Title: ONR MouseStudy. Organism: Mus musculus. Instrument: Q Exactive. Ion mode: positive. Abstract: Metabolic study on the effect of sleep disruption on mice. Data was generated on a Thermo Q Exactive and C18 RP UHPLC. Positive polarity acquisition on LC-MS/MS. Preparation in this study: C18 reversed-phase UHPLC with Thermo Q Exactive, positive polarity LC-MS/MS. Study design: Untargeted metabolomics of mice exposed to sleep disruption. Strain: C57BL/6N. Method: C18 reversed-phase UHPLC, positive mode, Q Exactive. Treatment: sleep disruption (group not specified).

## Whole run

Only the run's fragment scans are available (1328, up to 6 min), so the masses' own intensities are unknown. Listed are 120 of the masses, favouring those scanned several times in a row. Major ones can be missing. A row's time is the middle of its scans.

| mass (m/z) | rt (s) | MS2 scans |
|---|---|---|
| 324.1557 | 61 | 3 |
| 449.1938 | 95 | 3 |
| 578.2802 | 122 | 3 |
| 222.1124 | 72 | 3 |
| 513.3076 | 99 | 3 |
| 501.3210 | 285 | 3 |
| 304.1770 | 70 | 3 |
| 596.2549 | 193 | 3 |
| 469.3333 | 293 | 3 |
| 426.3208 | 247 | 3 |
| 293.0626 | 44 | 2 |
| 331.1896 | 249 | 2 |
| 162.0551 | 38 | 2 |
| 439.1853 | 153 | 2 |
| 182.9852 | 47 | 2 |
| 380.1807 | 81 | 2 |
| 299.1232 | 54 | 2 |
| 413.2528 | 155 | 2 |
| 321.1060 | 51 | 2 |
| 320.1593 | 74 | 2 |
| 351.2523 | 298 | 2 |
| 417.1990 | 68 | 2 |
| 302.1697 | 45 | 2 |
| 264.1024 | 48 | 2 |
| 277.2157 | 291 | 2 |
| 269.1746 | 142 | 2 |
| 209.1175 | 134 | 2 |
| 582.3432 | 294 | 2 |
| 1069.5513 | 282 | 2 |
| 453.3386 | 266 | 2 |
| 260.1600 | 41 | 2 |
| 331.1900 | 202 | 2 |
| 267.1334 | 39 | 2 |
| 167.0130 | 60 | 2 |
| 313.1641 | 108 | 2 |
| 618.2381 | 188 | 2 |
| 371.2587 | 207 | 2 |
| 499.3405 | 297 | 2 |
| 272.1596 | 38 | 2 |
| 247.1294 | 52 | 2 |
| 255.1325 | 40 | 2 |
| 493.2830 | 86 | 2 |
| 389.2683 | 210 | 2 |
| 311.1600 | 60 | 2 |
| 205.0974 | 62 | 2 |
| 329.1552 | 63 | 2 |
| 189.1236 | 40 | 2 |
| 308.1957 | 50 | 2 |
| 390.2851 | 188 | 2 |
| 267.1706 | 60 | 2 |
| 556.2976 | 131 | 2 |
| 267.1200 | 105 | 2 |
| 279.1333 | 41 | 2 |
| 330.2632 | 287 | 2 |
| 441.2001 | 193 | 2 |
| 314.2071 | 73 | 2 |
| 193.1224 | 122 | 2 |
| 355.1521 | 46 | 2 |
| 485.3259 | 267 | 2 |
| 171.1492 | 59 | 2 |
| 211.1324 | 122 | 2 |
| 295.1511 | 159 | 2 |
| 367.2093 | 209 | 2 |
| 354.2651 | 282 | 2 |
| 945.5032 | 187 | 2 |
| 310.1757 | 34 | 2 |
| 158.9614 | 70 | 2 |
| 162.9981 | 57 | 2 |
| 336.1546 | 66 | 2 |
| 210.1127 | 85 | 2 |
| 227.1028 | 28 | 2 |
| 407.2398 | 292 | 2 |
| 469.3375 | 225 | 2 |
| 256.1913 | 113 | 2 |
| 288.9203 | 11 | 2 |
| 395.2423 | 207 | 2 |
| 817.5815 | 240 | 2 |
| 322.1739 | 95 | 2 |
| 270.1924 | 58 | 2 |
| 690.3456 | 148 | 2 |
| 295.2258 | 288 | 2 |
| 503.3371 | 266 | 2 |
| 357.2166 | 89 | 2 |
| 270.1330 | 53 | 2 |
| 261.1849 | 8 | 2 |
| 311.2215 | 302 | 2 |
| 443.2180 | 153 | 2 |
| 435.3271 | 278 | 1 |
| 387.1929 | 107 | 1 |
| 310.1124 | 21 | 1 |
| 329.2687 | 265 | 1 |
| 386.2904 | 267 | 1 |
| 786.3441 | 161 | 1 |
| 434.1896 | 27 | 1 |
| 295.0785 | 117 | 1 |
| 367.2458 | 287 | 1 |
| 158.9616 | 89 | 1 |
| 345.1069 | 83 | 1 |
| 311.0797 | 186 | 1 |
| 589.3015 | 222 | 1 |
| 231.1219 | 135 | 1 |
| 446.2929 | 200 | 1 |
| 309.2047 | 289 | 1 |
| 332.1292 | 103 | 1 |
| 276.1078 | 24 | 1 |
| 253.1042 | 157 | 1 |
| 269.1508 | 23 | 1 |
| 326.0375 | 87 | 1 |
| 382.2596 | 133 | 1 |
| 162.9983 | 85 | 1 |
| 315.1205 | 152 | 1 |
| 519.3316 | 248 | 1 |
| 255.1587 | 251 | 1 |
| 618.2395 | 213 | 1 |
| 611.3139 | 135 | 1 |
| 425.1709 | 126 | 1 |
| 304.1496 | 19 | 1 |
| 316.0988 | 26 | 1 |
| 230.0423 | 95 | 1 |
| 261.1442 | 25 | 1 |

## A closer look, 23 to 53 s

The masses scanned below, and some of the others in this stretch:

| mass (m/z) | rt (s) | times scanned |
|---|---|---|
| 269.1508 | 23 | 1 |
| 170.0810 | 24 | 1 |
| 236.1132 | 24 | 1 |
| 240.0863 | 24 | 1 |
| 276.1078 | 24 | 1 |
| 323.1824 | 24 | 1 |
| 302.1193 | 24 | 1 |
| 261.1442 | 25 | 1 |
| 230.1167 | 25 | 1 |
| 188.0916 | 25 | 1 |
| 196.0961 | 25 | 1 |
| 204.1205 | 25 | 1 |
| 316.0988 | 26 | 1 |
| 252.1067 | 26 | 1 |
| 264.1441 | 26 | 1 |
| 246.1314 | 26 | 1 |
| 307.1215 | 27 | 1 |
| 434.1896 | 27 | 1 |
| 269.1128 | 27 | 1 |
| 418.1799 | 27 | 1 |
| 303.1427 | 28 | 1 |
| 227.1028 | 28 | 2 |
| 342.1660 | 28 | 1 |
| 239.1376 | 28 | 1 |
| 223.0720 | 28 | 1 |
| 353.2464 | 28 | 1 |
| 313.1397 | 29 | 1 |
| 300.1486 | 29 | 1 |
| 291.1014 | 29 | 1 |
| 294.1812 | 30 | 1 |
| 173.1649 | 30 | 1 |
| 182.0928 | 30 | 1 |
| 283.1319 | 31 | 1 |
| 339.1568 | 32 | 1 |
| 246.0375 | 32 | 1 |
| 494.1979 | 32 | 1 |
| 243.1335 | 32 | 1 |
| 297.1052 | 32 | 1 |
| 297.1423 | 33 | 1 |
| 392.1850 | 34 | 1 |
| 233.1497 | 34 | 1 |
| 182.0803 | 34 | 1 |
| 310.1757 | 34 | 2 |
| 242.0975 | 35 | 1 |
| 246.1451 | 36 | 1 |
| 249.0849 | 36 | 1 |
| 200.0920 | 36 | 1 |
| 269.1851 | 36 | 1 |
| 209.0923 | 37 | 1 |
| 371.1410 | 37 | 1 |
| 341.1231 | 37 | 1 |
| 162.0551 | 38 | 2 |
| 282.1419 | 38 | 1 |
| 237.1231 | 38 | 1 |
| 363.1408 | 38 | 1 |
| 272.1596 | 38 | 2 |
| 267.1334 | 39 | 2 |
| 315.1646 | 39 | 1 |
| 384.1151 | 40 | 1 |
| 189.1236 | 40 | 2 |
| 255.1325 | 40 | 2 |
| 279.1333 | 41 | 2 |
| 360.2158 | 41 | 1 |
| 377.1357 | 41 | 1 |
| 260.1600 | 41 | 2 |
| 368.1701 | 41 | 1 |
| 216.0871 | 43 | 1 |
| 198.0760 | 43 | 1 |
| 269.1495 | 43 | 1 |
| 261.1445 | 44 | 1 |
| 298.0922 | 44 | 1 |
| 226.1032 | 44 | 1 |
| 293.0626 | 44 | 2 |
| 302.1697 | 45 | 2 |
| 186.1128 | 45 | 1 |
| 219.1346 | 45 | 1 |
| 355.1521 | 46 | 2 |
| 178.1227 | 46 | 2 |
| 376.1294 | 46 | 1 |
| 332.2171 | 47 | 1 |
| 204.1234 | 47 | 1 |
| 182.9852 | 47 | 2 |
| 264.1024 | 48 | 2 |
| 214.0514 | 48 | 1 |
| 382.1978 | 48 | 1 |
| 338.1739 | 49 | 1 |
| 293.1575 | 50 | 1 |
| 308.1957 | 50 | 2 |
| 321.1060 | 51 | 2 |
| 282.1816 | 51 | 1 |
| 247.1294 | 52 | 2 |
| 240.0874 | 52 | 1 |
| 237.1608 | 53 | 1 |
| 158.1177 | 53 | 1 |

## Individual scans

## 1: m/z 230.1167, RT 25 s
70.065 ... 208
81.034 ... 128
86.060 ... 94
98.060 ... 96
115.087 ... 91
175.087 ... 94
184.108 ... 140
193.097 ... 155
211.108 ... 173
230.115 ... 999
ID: Fragments with one fitting formula: 86.060 C4H8NO+, 70.065 C4H8N+. Commonly read as 70.065 (proline immonium), though other structures fit.

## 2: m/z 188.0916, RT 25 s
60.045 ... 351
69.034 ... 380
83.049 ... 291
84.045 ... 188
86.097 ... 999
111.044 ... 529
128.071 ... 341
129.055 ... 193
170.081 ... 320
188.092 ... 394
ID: Ion formula C8H14NO4+; adduct and structure open. (p = 0.99).
Peak formulas, by exact mass:
m/z 60.045 C2H6NO+
m/z 69.034 C4H5O+
m/z 83.049 C5H7O+
m/z 84.045 C4H6NO+
m/z 86.097 C5H12N+
m/z 111.044 C6H7O2+ (loss of C2H7NO2)
m/z 128.071 C6H10NO2+ (loss of C2H4O2)
m/z 129.055 C6H9O3+ (loss of C2H5NO)
m/z 170.081 C8H12NO3+ (loss of H2O)
m/z 188.092 C8H14NO4+ precursor

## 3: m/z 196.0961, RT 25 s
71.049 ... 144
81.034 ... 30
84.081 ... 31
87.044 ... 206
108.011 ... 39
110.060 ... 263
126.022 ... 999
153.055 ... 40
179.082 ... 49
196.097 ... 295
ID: C10H14NO3+; most likely C10H13NO3 as [M+H]+. No structure assigned. Some main peaks are unassigned, so the spectrum may be mixed.

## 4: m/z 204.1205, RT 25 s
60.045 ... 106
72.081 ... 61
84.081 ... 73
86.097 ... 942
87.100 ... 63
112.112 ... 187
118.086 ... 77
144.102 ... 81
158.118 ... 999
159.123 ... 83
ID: Not annotated.

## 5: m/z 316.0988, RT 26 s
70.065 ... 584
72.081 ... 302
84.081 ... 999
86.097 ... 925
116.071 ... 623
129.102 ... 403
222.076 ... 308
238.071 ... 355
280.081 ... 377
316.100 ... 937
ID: C11H19NNaO8+; most likely C11H19NO8 as [M+Na]+. No structure assigned. (p = 0.75).
Candidates for C11H19NO8 [M+Na]+, with the chance of each:
N-Acetylmuramic Acid, CC(=O)NC1C(O)OC(CO)C(O)C1OC(C)C(=O)O 0.18
CC(=O)N(C(=O)C(C)O)C1C(O)OC(CO)C(O)C1O (in silico) 0.03
none of these 0.79
Peak formulas, by exact mass:
m/z 70.065 C4H8N+
m/z 72.081 C4H10N+
m/z 84.081 C5H10N+
m/z 86.097 C5H12N+
m/z 116.071 C5H10NO2+
m/z 222.076 C11H12NO4+
m/z 238.071 C11H12NO5+
m/z 316.100 C11H19NNaO8+ precursor

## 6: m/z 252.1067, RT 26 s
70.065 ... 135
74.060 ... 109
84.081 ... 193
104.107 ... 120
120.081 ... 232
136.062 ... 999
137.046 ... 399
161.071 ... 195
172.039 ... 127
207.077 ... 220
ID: [M+H]+ of C10H13N5O3; best candidate, uncertain: Deoxyadenosine, Nc1ncnc2c1ncn2C1CC(O)C(CO)O1. (p = 0.64). Class: Purine nucleosides.
Candidates for C10H13N5O3 [M+H]+, with the chance of each:
Deoxyadenosine, Nc1ncnc2c1ncn2C1CC(O)C(CO)O1 0.64
none of these 0.36
Peak formulas, by exact mass:
m/z 70.065 C4H8N+
m/z 74.060 C3H8NO+
m/z 84.081 C5H10N+
m/z 120.081 C8H10N+
m/z 136.062 C5H6N5+
m/z 137.046 C5H5N4O+
m/z 161.071 C9H9N2O+ (loss of CH5N3O2)

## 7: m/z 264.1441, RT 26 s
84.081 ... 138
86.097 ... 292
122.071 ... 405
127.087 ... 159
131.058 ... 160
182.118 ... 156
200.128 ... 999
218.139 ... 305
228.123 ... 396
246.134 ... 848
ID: C11H22NO6+; most likely C11H21NO6 as [M+H]+. No structure assigned. (p = 0.98).
Candidates for C11H21NO6 [M+H]+, with the chance of each:
CC(C)CC(NCC(=O)C(O)C(O)CO)C(=O)O 0.19
CC(C)CC(NCC1(O)OCC(O)C1O)C(=O)O (in silico) 0.06
none of these 0.75
Peak formulas, by exact mass:
m/z 84.081 C5H10N+
m/z 86.097 C5H12N+
m/z 182.118 C10H16NO2+
m/z 200.128 C10H18NO3+ (loss of CH2O2 + H2O)
m/z 218.139 C10H20NO4+ (loss of CH2O2)
m/z 228.123 C11H18NO4+ (loss of 2 H2O)
m/z 246.134 C11H20NO5+ (loss of H2O)

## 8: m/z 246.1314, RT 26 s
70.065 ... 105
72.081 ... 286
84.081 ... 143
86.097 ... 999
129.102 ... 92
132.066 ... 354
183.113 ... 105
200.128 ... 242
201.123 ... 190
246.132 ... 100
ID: C11H20NO5+; most likely C11H19NO5 as [M+H]+. No structure assigned. (p = 0.88). Class: Carboxylic acids and derivatives.
Candidates for C11H19NO5 [M+H]+, with the chance of each:
CC(C)CC(C(=O)O)N1CC(O)CC1C(=O)O 0.11
none of these 0.89
Peak formulas, by exact mass:
m/z 70.065 C4H8N+
m/z 72.081 C4H10N+
m/z 84.081 C5H10N+
m/z 86.097 C5H12N+
m/z 132.066 C5H10NO3+
m/z 200.128 C10H18NO3+ (loss of CH2O2)
m/z 246.132 C11H20NO5+ precursor

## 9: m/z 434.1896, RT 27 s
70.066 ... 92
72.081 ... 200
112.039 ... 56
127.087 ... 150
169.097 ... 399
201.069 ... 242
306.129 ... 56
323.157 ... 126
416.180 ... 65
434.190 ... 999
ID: C17H32N5O4S2+; most likely C17H31N5O4S2 as [M+H]+. No structure assigned. (p = 0.87).
Peak formulas, by exact mass:
m/z 70.066 C4H8N+
m/z 72.081 C4H10N+
m/z 112.039 C5H6NO2+
m/z 127.087 C6H11N2O+
m/z 169.097 C8H13N2O2+
m/z 306.129 C12H24N3O2S2+
m/z 323.157 C12H27N4O2S2+
m/z 416.180 C17H30N5O3S2+ (loss of H2O)
m/z 434.190 C17H32N5O4S2+ precursor

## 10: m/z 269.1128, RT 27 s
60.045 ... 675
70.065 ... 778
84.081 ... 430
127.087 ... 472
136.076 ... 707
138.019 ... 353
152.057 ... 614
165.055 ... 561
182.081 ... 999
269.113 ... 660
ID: [M+H]+ of C12H16N2O5; a weak lead is Ser-Tyr, NC(CO)C(=O)NC(Cc1ccc(O)cc1)C(=O)O or something close to it. A better scan would help confirm this. (p = 0.62).
Peak formulas, by exact mass:
m/z 60.045 C2H6NO+
m/z 70.065 C4H8N+
m/z 84.081 C5H10N+
m/z 127.087 C6H11N2O+
m/z 136.076 C8H10NO+
m/z 138.019 C6H4NO3+
m/z 152.057 C7H8N2O2+•
m/z 165.055 C9H9O3+
m/z 182.081 C9H12NO3+ (loss of C3H5NO2)
m/z 269.113 C12H17N2O5+ precursor

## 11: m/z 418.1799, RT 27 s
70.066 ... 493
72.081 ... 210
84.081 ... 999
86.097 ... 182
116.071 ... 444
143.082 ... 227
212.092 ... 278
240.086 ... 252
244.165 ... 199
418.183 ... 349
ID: C17H28N3O9+; most likely C17H27N3O9 as [M+H]+. No structure assigned. (p = 0.93).
Peak formulas, by exact mass:
m/z 70.066 C4H8N+
m/z 72.081 C4H10N+
m/z 84.081 C5H10N+
m/z 86.097 C5H12N+
m/z 116.071 C5H10NO2+
m/z 143.082 C6H11N2O2+
m/z 212.092 C10H14NO4+
m/z 240.086 C11H14NO5+
m/z 244.165 C11H22N3O3+
m/z 418.183 C17H28N3O9+ precursor

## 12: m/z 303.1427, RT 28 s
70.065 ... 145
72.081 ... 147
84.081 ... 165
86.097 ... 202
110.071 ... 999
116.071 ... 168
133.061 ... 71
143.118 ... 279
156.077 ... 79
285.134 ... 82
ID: Best ion formula, uncertain: C15H19N4O3+. A better scan would help confirm this. (p = 0.63).
Peak formulas, by exact mass:
m/z 70.065 C4H8N+
m/z 72.081 C4H10N+
m/z 84.081 C5H10N+
m/z 86.097 C5H12N+
m/z 110.071 C5H8N3+
m/z 116.071 C5H10NO2+
m/z 133.061 C4H9N2O3+
m/z 143.118 C7H15N2O+
m/z 156.077 C6H10N3O2+
m/z 285.134 C15H17N4O2+ (loss of H2O)

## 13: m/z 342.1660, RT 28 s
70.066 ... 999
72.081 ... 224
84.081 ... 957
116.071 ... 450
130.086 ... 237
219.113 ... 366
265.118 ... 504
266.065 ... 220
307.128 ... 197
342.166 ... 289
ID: C15H24N3O6+; most likely C15H23N3O6 as [M+H]+. No structure assigned. (p = 0.97).
Candidates for C15H23N3O6 [M+H]+, with the chance of each:
Glu-Pro-Pro, NC(CCC(=O)O)C(=O)N1CCCC1C(=O)N1CCCC1C(=O)O 0.10
none of these 0.90
Peak formulas, by exact mass:
m/z 70.066 C4H8N+
m/z 72.081 C4H10N+
m/z 84.081 C5H10N+
m/z 116.071 C5H10NO2+
m/z 130.086 C6H12NO2+
m/z 219.113 C12H15N2O2+
m/z 265.118 C13H17N2O4+ (loss of C2H7NO2)
m/z 307.128 C15H19N2O5+ (loss of H2O + NH3)
m/z 342.166 C15H24N3O6+ precursor

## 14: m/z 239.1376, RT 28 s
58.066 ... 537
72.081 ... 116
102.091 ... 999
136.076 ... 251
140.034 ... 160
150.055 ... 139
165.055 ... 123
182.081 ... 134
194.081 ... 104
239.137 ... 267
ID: Best ion formula, uncertain: C12H19N2O3+. A better scan would help confirm this. (p = 0.85).
Peak formulas, by exact mass:
m/z 58.066 C3H8N+
m/z 72.081 C4H10N+
m/z 102.091 C5H12NO+
m/z 136.076 C8H10NO+
m/z 140.034 C6H6NO3+ (loss of C6H13N)
m/z 150.055 C8H8NO2+ (loss of C4H11NO)
m/z 165.055 C9H9O3+ (loss of C3H10N2)
m/z 182.081 C9H12NO3+ (loss of C3H7N)
m/z 194.081 C10H12NO3+ (loss of C2H7N)
m/z 239.137 C12H19N2O3+ precursor

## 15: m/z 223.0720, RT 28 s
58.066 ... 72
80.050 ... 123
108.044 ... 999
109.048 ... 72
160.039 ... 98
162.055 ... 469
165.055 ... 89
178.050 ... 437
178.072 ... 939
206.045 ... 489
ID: C10H11N2O4+; most likely C10H10N2O4 as [M+H]+. No structure assigned. (p = 0.71).
Peak formulas, by exact mass:
m/z 80.050 C5H6N+
m/z 108.044 C6H6NO+
m/z 160.039 C9H6NO2+ (loss of CH5NO2)
m/z 162.055 C9H8NO2+ (loss of CH3NO2)
m/z 165.055 C9H9O3+ (loss of CH2N2O)
m/z 178.050 C9H8NO3+ (loss of CH3NO)
m/z 206.045 C10H8NO4+ (loss of NH3)

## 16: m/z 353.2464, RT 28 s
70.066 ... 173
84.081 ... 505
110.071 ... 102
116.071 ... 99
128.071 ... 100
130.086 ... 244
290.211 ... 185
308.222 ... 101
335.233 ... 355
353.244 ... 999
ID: C19H33N2O4+; most likely C19H32N2O4 as [M+H]+. No structure assigned. (p = 0.81).
Peak formulas, by exact mass:
m/z 70.066 C4H8N+
m/z 84.081 C5H10N+
m/z 116.071 C5H10NO2+
m/z 128.071 C6H10NO2+
m/z 130.086 C6H12NO2+
m/z 290.211 C18H28NO2+ (loss of CH5NO2)
m/z 308.222 C18H30NO3+ (loss of CH3NO)
m/z 335.233 C19H31N2O3+ (loss of H2O)
m/z 353.244 C19H33N2O4+ precursor

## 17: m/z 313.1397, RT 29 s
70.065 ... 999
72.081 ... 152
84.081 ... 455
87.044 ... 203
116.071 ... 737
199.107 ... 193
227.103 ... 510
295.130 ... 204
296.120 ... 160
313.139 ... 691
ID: Precursor loses H2O to 295.130. Ranked ion formulas (unconfirmed): C14H21N2O6+ 0.55. If right, neutral C14H20N2O6, [M+H]+. Under C14H21N2O6+: fragments: 295.130 C14H19N2O5+, 227.103 C10H15N2O4+, 199.107 C9H15N2O3+, 116.071 C5H10NO2+, 87.044 C4H7O2+, 84.081 C5H10N+, 72.081 C4H10N+, 70.065 C4H8N+.

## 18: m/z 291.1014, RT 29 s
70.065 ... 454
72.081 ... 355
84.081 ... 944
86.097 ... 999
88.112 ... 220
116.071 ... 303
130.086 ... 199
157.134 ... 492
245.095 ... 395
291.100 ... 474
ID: Precursor loses CH2O2 to 245.095. Ranked ion formulas (unconfirmed): C11H19N2O5S+ 0.59. If right, neutral C11H18N2O5S, [M+H]+. Under C11H19N2O5S+: fragment formulas: 245.095 C10H17N2O3S+, 157.134 C8H17N2O+, 130.086 C6H12NO2+, 116.071 C5H10NO2+, 88.112 C5H14N+, 86.097 C5H12N+, 84.081 C5H10N+, 72.081 C4H10N+, 70.065 C4H8N+.

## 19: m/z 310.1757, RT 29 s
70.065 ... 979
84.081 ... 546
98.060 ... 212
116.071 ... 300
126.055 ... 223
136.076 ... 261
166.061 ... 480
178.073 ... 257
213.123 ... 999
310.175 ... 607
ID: [M+H]+ of C15H23N3O4; a weak lead is Pro-Pro-Pro, O=C(O)C1CCCN1C(=O)C1CCCN1C(=O)C1CCCN1 or something close to it. (p = 0.68). Class: Polypeptides.
Peak formulas, by exact mass:
m/z 70.065 C4H8N+
m/z 84.081 C5H10N+
m/z 98.060 C5H8NO+
m/z 116.071 C5H10NO2+
m/z 126.055 C6H8NO2+
m/z 136.076 C8H10NO+
m/z 166.061 C7H8N3O2+
m/z 178.073 C9H10N2O2+•
m/z 213.123 C10H17N2O3+ (loss of C5H7NO)
m/z 310.175 C15H24N3O4+ precursor

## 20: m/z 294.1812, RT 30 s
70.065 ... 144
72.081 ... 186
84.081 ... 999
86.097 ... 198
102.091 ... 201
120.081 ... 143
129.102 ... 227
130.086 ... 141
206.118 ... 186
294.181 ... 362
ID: Ion formula C15H24N3O3+; adduct and structure open. (p = 0.99).
Peak formulas, by exact mass:
m/z 70.065 C4H8N+
m/z 72.081 C4H10N+
m/z 84.081 C5H10N+
m/z 86.097 C5H12N+
m/z 102.091 C5H12NO+
m/z 120.081 C8H10N+
m/z 129.102 C6H13N2O+
m/z 130.086 C6H12NO2+
m/z 206.118 C12H16NO2+ (loss of C3H8N2O)
m/z 294.181 C15H24N3O3+ precursor

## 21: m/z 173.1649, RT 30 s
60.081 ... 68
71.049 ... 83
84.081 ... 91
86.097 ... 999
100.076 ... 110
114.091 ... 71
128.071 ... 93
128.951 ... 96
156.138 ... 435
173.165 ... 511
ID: C9H21N2O+; most likely C9H20N2O as [M+H]+. No structure assigned. (p = 0.95).
Peak formulas, by exact mass:
m/z 60.081 C3H10N+
m/z 71.049 C4H7O+
m/z 84.081 C5H10N+ (loss of C4H11NO)
m/z 86.097 C5H12N+ (loss of C4H9NO)
m/z 100.076 C5H10NO+ (loss of C4H11N)
m/z 114.091 C6H12NO+ (loss of C3H9N)
m/z 156.138 C9H18NO+ (loss of NH3)
m/z 173.165 C9H21N2O+ precursor

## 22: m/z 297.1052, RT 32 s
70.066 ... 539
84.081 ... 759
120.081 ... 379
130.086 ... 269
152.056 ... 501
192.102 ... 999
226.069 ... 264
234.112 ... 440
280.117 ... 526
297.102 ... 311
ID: C13H17N2O6+; most likely C13H16N2O6 as [M+H]+. No structure assigned. (p = 0.92).
Candidates for C13H16N2O6 [M+H]+, with the chance of each:
Aspartyltyrosine, NC(CC(=O)O)C(=O)NC(Cc1ccc(O)cc1)C(=O)O 0.28
none of these 0.72
Peak formulas, by exact mass:
m/z 70.066 C4H8N+
m/z 84.081 C5H10N+
m/z 120.081 C8H10N+
m/z 130.086 C6H12NO2+
m/z 152.056 C4H10NO5+
m/z 192.102 C11H14NO2+

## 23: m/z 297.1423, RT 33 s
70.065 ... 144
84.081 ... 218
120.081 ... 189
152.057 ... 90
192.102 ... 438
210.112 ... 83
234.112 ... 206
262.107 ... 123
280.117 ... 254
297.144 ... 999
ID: Best ion formula, uncertain: C14H21N2O5+. (p = 0.77).
Peak formulas, by exact mass:
m/z 70.065 C4H8N+
m/z 84.081 C5H10N+
m/z 120.081 C8H10N+
m/z 192.102 C11H14NO2+
m/z 210.112 C11H16NO3+ (loss of C3H5NO2)
m/z 234.112 C13H16NO3+ (loss of CH5NO2)
m/z 262.107 C14H16NO4+ (loss of H2O + NH3)
m/z 280.117 C14H18NO5+ (loss of NH3)
m/z 297.144 C14H21N2O5+ precursor

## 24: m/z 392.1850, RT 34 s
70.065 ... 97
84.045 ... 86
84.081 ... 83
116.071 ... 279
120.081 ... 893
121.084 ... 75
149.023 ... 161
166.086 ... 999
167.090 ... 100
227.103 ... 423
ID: Fragments with one fitting formula: 120.081 C8H10N+, 116.071 C5H10NO2+, 84.081 C5H10N+, 84.045 C4H6NO+, 70.065 C4H8N+. Commonly read as 120.081 (phenylalanine immonium), though other structures fit. Ranked ion formulas (unconfirmed): C16H30N3O6S+ 0.10.

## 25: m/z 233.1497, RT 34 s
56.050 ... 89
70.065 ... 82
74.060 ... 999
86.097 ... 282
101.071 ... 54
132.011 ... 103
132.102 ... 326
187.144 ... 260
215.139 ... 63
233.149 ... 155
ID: C10H21N2O4+; most likely C10H20N2O4 as [M+H]+. No structure assigned. (p = 0.96).
Peak formulas, by exact mass:
m/z 56.050 C3H6N+
m/z 70.065 C4H8N+
m/z 74.060 C3H8NO+
m/z 86.097 C5H12N+
m/z 101.071 C4H9N2O+
m/z 132.102 C6H14NO2+
m/z 187.144 C9H19N2O2+ (loss of CH2O2)
m/z 215.139 C10H19N2O3+ (loss of H2O)
m/z 233.149 C10H21N2O4+ precursor

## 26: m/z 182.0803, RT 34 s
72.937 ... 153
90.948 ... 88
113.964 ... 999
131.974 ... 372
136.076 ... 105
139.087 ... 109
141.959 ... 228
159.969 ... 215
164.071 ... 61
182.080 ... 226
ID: Best ion formula, uncertain: C9H12NO3+. A better scan would help confirm this. Some main peaks are unassigned, so the spectrum may be mixed.

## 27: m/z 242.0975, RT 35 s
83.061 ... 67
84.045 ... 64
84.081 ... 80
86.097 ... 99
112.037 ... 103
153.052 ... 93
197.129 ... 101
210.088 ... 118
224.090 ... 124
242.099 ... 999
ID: Fragments with one fitting formula: 86.097 C5H12N+, 84.081 C5H10N+, 84.045 C4H6NO+, 83.061 C4H7N2+. Commonly read as 86.097 (leucine or isoleucine immonium), 84.081 (lysine or pipecolate immonium), 84.045 (glutamate or glutamine fragment), though other structures fit.

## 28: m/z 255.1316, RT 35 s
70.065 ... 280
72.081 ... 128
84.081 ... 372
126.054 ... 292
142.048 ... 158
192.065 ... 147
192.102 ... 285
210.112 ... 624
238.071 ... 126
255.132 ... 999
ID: Best ion formula, uncertain: C12H19N2O4+. This ion alone may not settle the call. (p = 0.90).
Peak formulas, by exact mass:
m/z 70.065 C4H8N+
m/z 72.081 C4H10N+
m/z 84.081 C5H10N+
m/z 192.065 C10H10NO3+
m/z 192.102 C11H14NO2+ (loss of CH5NO2)
m/z 210.112 C11H16NO3+ (loss of CH3NO)
m/z 255.132 C12H19N2O4+ precursor

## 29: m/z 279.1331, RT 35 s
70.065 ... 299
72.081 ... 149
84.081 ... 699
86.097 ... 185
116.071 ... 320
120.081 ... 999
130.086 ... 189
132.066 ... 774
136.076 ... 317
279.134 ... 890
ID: C14H19N2O4+; most likely C14H18N2O4 as [M+H]+. No structure assigned. (p = 0.96). Class: Carboxylic acids and derivatives.
Candidates for C14H18N2O4 [M+H]+, with the chance of each:
NC(Cc1ccccc1)C(=O)N1CC(O)CC1C(=O)O 0.39
none of these 0.61
Peak formulas, by exact mass:
m/z 70.065 C4H8N+
m/z 72.081 C4H10N+
m/z 84.081 C5H10N+
m/z 86.097 C5H12N+
m/z 116.071 C5H10NO2+
m/z 120.081 C8H10N+
m/z 130.086 C6H12NO2+
m/z 132.066 C5H10NO3+
m/z 136.076 C8H10NO+
m/z 279.134 C14H19N2O4+ precursor

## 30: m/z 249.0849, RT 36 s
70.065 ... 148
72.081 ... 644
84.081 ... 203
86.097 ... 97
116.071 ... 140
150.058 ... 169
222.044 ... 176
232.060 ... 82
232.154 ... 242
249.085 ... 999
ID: C10H14N2NaO4+; most likely C10H14N2O4 as [M+Na]+. No structure assigned. This ion alone may not settle the call. (p = 0.77).
Peak formulas, by exact mass:
m/z 70.065 C4H8N+
m/z 72.081 C4H10N+
m/z 84.081 C5H10N+
m/z 86.097 C5H12N+
m/z 116.071 C5H10NO2+
m/z 249.085 C10H14N2NaO4+ precursor

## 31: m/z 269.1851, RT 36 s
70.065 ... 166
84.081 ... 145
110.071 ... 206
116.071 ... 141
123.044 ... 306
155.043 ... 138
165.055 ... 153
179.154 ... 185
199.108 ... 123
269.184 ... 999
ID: Fragments with one fitting formula: 116.071 C5H10NO2+, 84.081 C5H10N+, 70.065 C4H8N+. Commonly read as 84.081 (lysine or pipecolate immonium), 70.065 (proline immonium), though other structures fit.

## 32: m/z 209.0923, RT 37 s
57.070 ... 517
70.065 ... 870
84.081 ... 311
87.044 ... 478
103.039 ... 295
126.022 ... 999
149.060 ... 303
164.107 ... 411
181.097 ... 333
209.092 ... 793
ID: Best ion formula, uncertain: C10H13N2O3+. (p = 0.84).
Peak formulas, by exact mass:
m/z 57.070 C4H9+
m/z 70.065 C4H8N+
m/z 84.081 C5H10N+
m/z 87.044 C4H7O2+
m/z 103.039 C4H7O3+
m/z 149.060 C9H9O2+ (loss of CH4N2O)
m/z 181.097 C9H13N2O2+ (loss of CO)
m/z 209.092 C10H13N2O3+ precursor

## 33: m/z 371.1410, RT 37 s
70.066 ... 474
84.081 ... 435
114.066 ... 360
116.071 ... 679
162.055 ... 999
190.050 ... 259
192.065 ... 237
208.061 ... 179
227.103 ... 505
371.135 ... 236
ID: Fragments with one fitting formula: 116.071 C5H10NO2+, 84.081 C5H10N+, 70.066 C4H8N+. Commonly read as 84.081 (lysine or pipecolate immonium), 70.066 (proline immonium), though other structures fit.

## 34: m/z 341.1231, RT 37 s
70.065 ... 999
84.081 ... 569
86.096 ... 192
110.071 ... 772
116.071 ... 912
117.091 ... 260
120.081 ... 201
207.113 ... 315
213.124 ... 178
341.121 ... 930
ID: Fragments with one fitting formula: 120.081 C8H10N+, 116.071 C5H10NO2+, 86.096 C5H12N+, 84.081 C5H10N+, 70.065 C4H8N+. Commonly read as 120.081 (phenylalanine immonium), 86.096 (leucine or isoleucine immonium), 84.081 (lysine or pipecolate immonium), though other structures fit.

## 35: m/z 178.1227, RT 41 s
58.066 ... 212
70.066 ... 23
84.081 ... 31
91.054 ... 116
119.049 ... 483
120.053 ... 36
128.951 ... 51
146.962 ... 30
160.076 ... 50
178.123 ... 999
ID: [M]+ of C11H16NO; a weak lead is trimethyl(phenacyl)azanium, C[N+](C)(C)CC(=O)c1ccccc1 or something close to it. (p = 0.51).
Candidates for C11H16NO [M]+, with the chance of each:
trimethyl(phenacyl)azanium, C[N+](C)(C)CC(=O)c1ccccc1 0.43
none of these 0.57
Peak formulas, by exact mass:
m/z 58.066 C3H8N+
m/z 70.066 C4H8N+
m/z 84.081 C5H10N+ (loss of C6H6O)
m/z 91.054 C7H7+ (loss of C4H9NO)
m/z 119.049 C8H7O+ (loss of C3H9N)
m/z 178.123 C11H16NO+ precursor

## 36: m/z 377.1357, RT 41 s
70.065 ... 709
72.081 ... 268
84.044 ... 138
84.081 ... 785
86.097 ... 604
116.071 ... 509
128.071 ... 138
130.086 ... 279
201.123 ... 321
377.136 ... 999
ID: Fragments with one fitting formula: 116.071 C5H10NO2+, 86.097 C5H12N+, 84.081 C5H10N+, 84.044 C4H6NO+, 72.081 C4H10N+, 70.065 C4H8N+. Commonly read as 86.097 (leucine or isoleucine immonium), 84.081 (lysine or pipecolate immonium), 84.044 (glutamate or glutamine fragment), though other structures fit.

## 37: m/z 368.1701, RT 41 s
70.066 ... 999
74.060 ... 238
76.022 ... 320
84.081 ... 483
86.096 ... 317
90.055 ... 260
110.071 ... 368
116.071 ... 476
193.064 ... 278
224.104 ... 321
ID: Fragments with one fitting formula: 116.071 C5H10NO2+, 90.055 C3H8NO2+, 86.096 C5H12N+, 84.081 C5H10N+, 74.060 C3H8NO+, 70.066 C4H8N+. Commonly read as 86.096 (leucine or isoleucine immonium), 84.081 (lysine or pipecolate immonium), 70.066 (proline immonium), though other structures fit.

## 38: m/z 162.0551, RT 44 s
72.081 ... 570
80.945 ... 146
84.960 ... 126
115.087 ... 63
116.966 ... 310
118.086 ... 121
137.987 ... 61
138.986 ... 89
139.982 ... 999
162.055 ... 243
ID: Ion formula C9H8NO2+; adduct and structure open. A better scan would help confirm this. Some main peaks are unassigned, so the spectrum may be mixed.

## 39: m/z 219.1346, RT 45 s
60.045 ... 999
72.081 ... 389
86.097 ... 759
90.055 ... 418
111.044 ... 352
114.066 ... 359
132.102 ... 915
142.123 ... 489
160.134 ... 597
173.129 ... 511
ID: [M+H]+ of C9H18N2O4; a weak lead is Serylleucine, CC(C)CC(NC(=O)C(N)CO)C(=O)O or something close to it. (p = 0.56). Class: Carboxylic acids and derivatives.
Candidates for C9H18N2O4 [M+H]+, with the chance of each:
Serylleucine, CC(C)CC(NC(=O)C(N)CO)C(=O)O 0.41
Ser-Ile, CCC(C)C(NC(=O)C(N)CO)C(=O)O 0.13
none of these 0.46
Peak formulas, by exact mass:
m/z 60.045 C2H6NO+
m/z 72.081 C4H10N+
m/z 86.097 C5H12N+
m/z 90.055 C3H8NO2+
m/z 111.044 C6H7O2+
m/z 132.102 C6H14NO2+ (loss of C3H5NO2)
m/z 142.123 C8H16NO+ (loss of CH3NO3)
m/z 160.134 C8H18NO2+ (loss of CHNO2)
m/z 173.129 C8H17N2O2+ (loss of CH2O2)

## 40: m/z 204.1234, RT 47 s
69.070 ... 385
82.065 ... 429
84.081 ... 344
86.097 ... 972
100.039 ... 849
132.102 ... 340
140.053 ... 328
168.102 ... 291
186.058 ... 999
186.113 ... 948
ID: Ion formula C9H18NO4+; adduct and structure open. (p = 1.00).
Peak formulas, by exact mass:
m/z 69.070 C5H9+
m/z 82.065 C5H8N+
m/z 84.081 C5H10N+
m/z 86.097 C5H12N+
m/z 100.039 C4H6NO2+
m/z 132.102 C6H14NO2+ (loss of C3H4O2)
m/z 168.102 C9H14NO2+ (loss of 2 H2O)
m/z 186.113 C9H16NO3+ (loss of H2O)

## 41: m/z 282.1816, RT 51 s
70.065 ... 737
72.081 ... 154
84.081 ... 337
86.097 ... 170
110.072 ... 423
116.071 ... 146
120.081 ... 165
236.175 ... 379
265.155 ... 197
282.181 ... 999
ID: C14H24N3O3+; most likely C14H23N3O3 as [M+H]+. No structure assigned. (p = 0.83).
Candidates for C14H23N3O3 [M+H]+, with the chance of each:
His-C8:0, CCCCCCCC(=O)NC(Cc1ncc[nH]1)C(=O)O 0.15
3-(1H-imidazol-5-yl)-2-(octanoylamino)propanoic acid, CCCCCCCC(=O)NC(Cc1cnc[nH]1)C(=O)O 0.05
none of these 0.80
Peak formulas, by exact mass:
m/z 70.065 C4H8N+
m/z 72.081 C4H10N+
m/z 84.081 C5H10N+
m/z 86.097 C5H12N+
m/z 110.072 C5H8N3+
m/z 116.071 C5H10NO2+
m/z 120.081 C8H10N+
m/z 236.175 C13H22N3O+ (loss of CH2O2)
m/z 265.155 C14H21N2O3+ (loss of NH3)
m/z 282.181 C14H24N3O3+ precursor

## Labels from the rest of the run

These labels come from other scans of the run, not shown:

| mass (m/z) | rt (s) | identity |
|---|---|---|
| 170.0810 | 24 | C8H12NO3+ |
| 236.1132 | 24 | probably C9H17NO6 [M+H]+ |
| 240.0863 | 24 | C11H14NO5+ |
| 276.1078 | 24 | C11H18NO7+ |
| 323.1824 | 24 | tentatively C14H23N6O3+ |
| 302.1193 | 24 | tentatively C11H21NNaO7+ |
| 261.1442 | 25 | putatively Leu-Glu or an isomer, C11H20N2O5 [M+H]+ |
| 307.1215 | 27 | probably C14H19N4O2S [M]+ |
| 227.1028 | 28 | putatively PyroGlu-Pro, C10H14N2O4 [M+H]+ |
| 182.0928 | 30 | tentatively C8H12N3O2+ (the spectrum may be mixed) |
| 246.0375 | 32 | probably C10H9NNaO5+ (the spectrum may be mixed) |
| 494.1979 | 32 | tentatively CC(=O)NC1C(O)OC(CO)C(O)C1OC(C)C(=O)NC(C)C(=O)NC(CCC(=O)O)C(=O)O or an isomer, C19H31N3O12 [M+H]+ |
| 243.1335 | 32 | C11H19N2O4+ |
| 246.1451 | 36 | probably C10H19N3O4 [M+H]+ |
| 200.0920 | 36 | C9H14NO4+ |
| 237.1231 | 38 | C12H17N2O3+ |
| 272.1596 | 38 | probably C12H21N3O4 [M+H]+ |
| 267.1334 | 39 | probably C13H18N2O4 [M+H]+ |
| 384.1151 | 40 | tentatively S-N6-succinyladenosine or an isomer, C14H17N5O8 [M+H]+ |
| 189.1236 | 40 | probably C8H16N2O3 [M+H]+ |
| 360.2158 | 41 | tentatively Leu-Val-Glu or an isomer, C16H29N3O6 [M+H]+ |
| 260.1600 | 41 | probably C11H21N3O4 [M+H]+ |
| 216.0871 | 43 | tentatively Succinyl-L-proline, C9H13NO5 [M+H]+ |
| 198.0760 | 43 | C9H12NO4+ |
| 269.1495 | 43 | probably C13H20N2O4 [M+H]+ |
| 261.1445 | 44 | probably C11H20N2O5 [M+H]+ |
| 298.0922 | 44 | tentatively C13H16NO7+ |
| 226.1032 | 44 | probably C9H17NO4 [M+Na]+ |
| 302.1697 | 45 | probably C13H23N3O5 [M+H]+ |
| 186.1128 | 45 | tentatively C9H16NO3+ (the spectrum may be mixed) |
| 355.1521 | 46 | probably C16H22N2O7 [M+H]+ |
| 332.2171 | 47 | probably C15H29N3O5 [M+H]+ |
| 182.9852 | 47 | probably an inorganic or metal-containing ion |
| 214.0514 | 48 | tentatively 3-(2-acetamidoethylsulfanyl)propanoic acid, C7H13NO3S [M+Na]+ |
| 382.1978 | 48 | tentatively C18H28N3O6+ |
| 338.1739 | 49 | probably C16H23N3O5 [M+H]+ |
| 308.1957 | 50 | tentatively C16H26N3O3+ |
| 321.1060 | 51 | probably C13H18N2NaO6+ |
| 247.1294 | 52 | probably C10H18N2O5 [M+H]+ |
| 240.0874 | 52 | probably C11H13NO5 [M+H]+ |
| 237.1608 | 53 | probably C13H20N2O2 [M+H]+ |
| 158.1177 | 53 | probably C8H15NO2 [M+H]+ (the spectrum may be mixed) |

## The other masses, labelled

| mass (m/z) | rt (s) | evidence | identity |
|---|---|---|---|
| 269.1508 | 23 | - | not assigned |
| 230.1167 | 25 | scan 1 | not assigned |
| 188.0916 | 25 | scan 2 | C8H14NO4+ |
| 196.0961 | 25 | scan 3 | probably C10H13NO3 [M+H]+ (the spectrum may be mixed) |
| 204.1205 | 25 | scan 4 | not assigned |
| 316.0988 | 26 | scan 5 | probably C11H19NO8 [M+Na]+ |
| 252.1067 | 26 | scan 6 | tentatively Deoxyadenosine, C10H13N5O3 [M+H]+ |
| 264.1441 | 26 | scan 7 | probably C11H21NO6 [M+H]+ |
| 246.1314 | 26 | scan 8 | probably C11H19NO5 [M+H]+ |
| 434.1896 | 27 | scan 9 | probably C17H31N5O4S2 [M+H]+ |
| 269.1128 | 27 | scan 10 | tentatively Ser-Tyr or an isomer, C12H16N2O5 [M+H]+ |
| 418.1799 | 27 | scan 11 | probably C17H27N3O9 [M+H]+ |
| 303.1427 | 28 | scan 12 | tentatively C15H19N4O3+ |
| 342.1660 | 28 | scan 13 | probably C15H23N3O6 [M+H]+ |
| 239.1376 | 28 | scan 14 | tentatively C12H19N2O3+ |
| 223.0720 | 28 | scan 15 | probably C10H10N2O4 [M+H]+ |
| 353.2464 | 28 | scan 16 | probably C19H32N2O4 [M+H]+ |
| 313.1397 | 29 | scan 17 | not assigned |
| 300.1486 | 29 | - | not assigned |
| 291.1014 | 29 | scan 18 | not assigned |
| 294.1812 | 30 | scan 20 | C15H24N3O3+ |
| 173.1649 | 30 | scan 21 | probably C9H20N2O [M+H]+ |
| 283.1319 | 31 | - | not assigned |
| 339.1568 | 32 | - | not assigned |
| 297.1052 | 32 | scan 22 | probably C13H16N2O6 [M+H]+ |
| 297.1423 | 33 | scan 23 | tentatively C14H21N2O5+ |
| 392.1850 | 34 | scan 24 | not assigned |
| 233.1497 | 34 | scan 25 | probably C10H20N2O4 [M+H]+ |
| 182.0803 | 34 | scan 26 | tentatively C9H12NO3+ (the spectrum may be mixed) |
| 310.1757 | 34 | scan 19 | tentatively Pro-Pro-Pro or an isomer, C15H23N3O4 [M+H]+ |
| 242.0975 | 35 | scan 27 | not assigned |
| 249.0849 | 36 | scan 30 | probably C10H14N2O4 [M+Na]+ |
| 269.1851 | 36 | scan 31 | not assigned |
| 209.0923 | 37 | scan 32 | tentatively C10H13N2O3+ |
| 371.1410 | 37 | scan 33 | not assigned |
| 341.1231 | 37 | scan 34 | not assigned |
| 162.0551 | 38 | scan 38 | probably C9H8NO2+ (the spectrum may be mixed) |
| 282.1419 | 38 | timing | probably [M+Na]+ of the molecule that gives 260.1600 (C11H21N3O4) |
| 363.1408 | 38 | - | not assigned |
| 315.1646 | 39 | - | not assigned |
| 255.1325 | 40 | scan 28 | tentatively C12H19N2O4+ |
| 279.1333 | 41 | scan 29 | probably C14H18N2O4 [M+H]+ |
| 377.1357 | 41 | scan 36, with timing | probably [M+Na]+ of the molecule that gives 355.1521 (C16H22N2O7) |
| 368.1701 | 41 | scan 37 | not assigned |
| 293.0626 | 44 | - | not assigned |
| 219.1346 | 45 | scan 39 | tentatively Serylleucine or an isomer, C9H18N2O4 [M+H]+ |
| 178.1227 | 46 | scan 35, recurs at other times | tentatively trimethyl(phenacyl)azanium or an isomer, C11H16NO [M]+ (perhaps background, or a peak's tail) |
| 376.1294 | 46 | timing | probably [M+K]+ of the molecule that gives 338.1739 (C16H23N3O5) |
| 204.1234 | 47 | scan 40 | C9H18NO4+ |
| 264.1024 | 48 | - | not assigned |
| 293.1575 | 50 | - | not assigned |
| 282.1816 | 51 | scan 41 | probably C14H23N3O3 [M+H]+ |

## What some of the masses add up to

- At 41 s, 2 masses probably come from one molecule, C11H21N3O4: 260.1600 [M+H]+ and 282.1419 [M+Na]+.
- At 46 s, 2 masses probably come from one molecule, C16H22N2O7: 355.1521 [M+H]+ and 377.1357 [M+Na]+.
- At 49 s, 2 masses probably come from one molecule, C16H23N3O5: 338.1739 [M+H]+ and 376.1294 [M+K]+.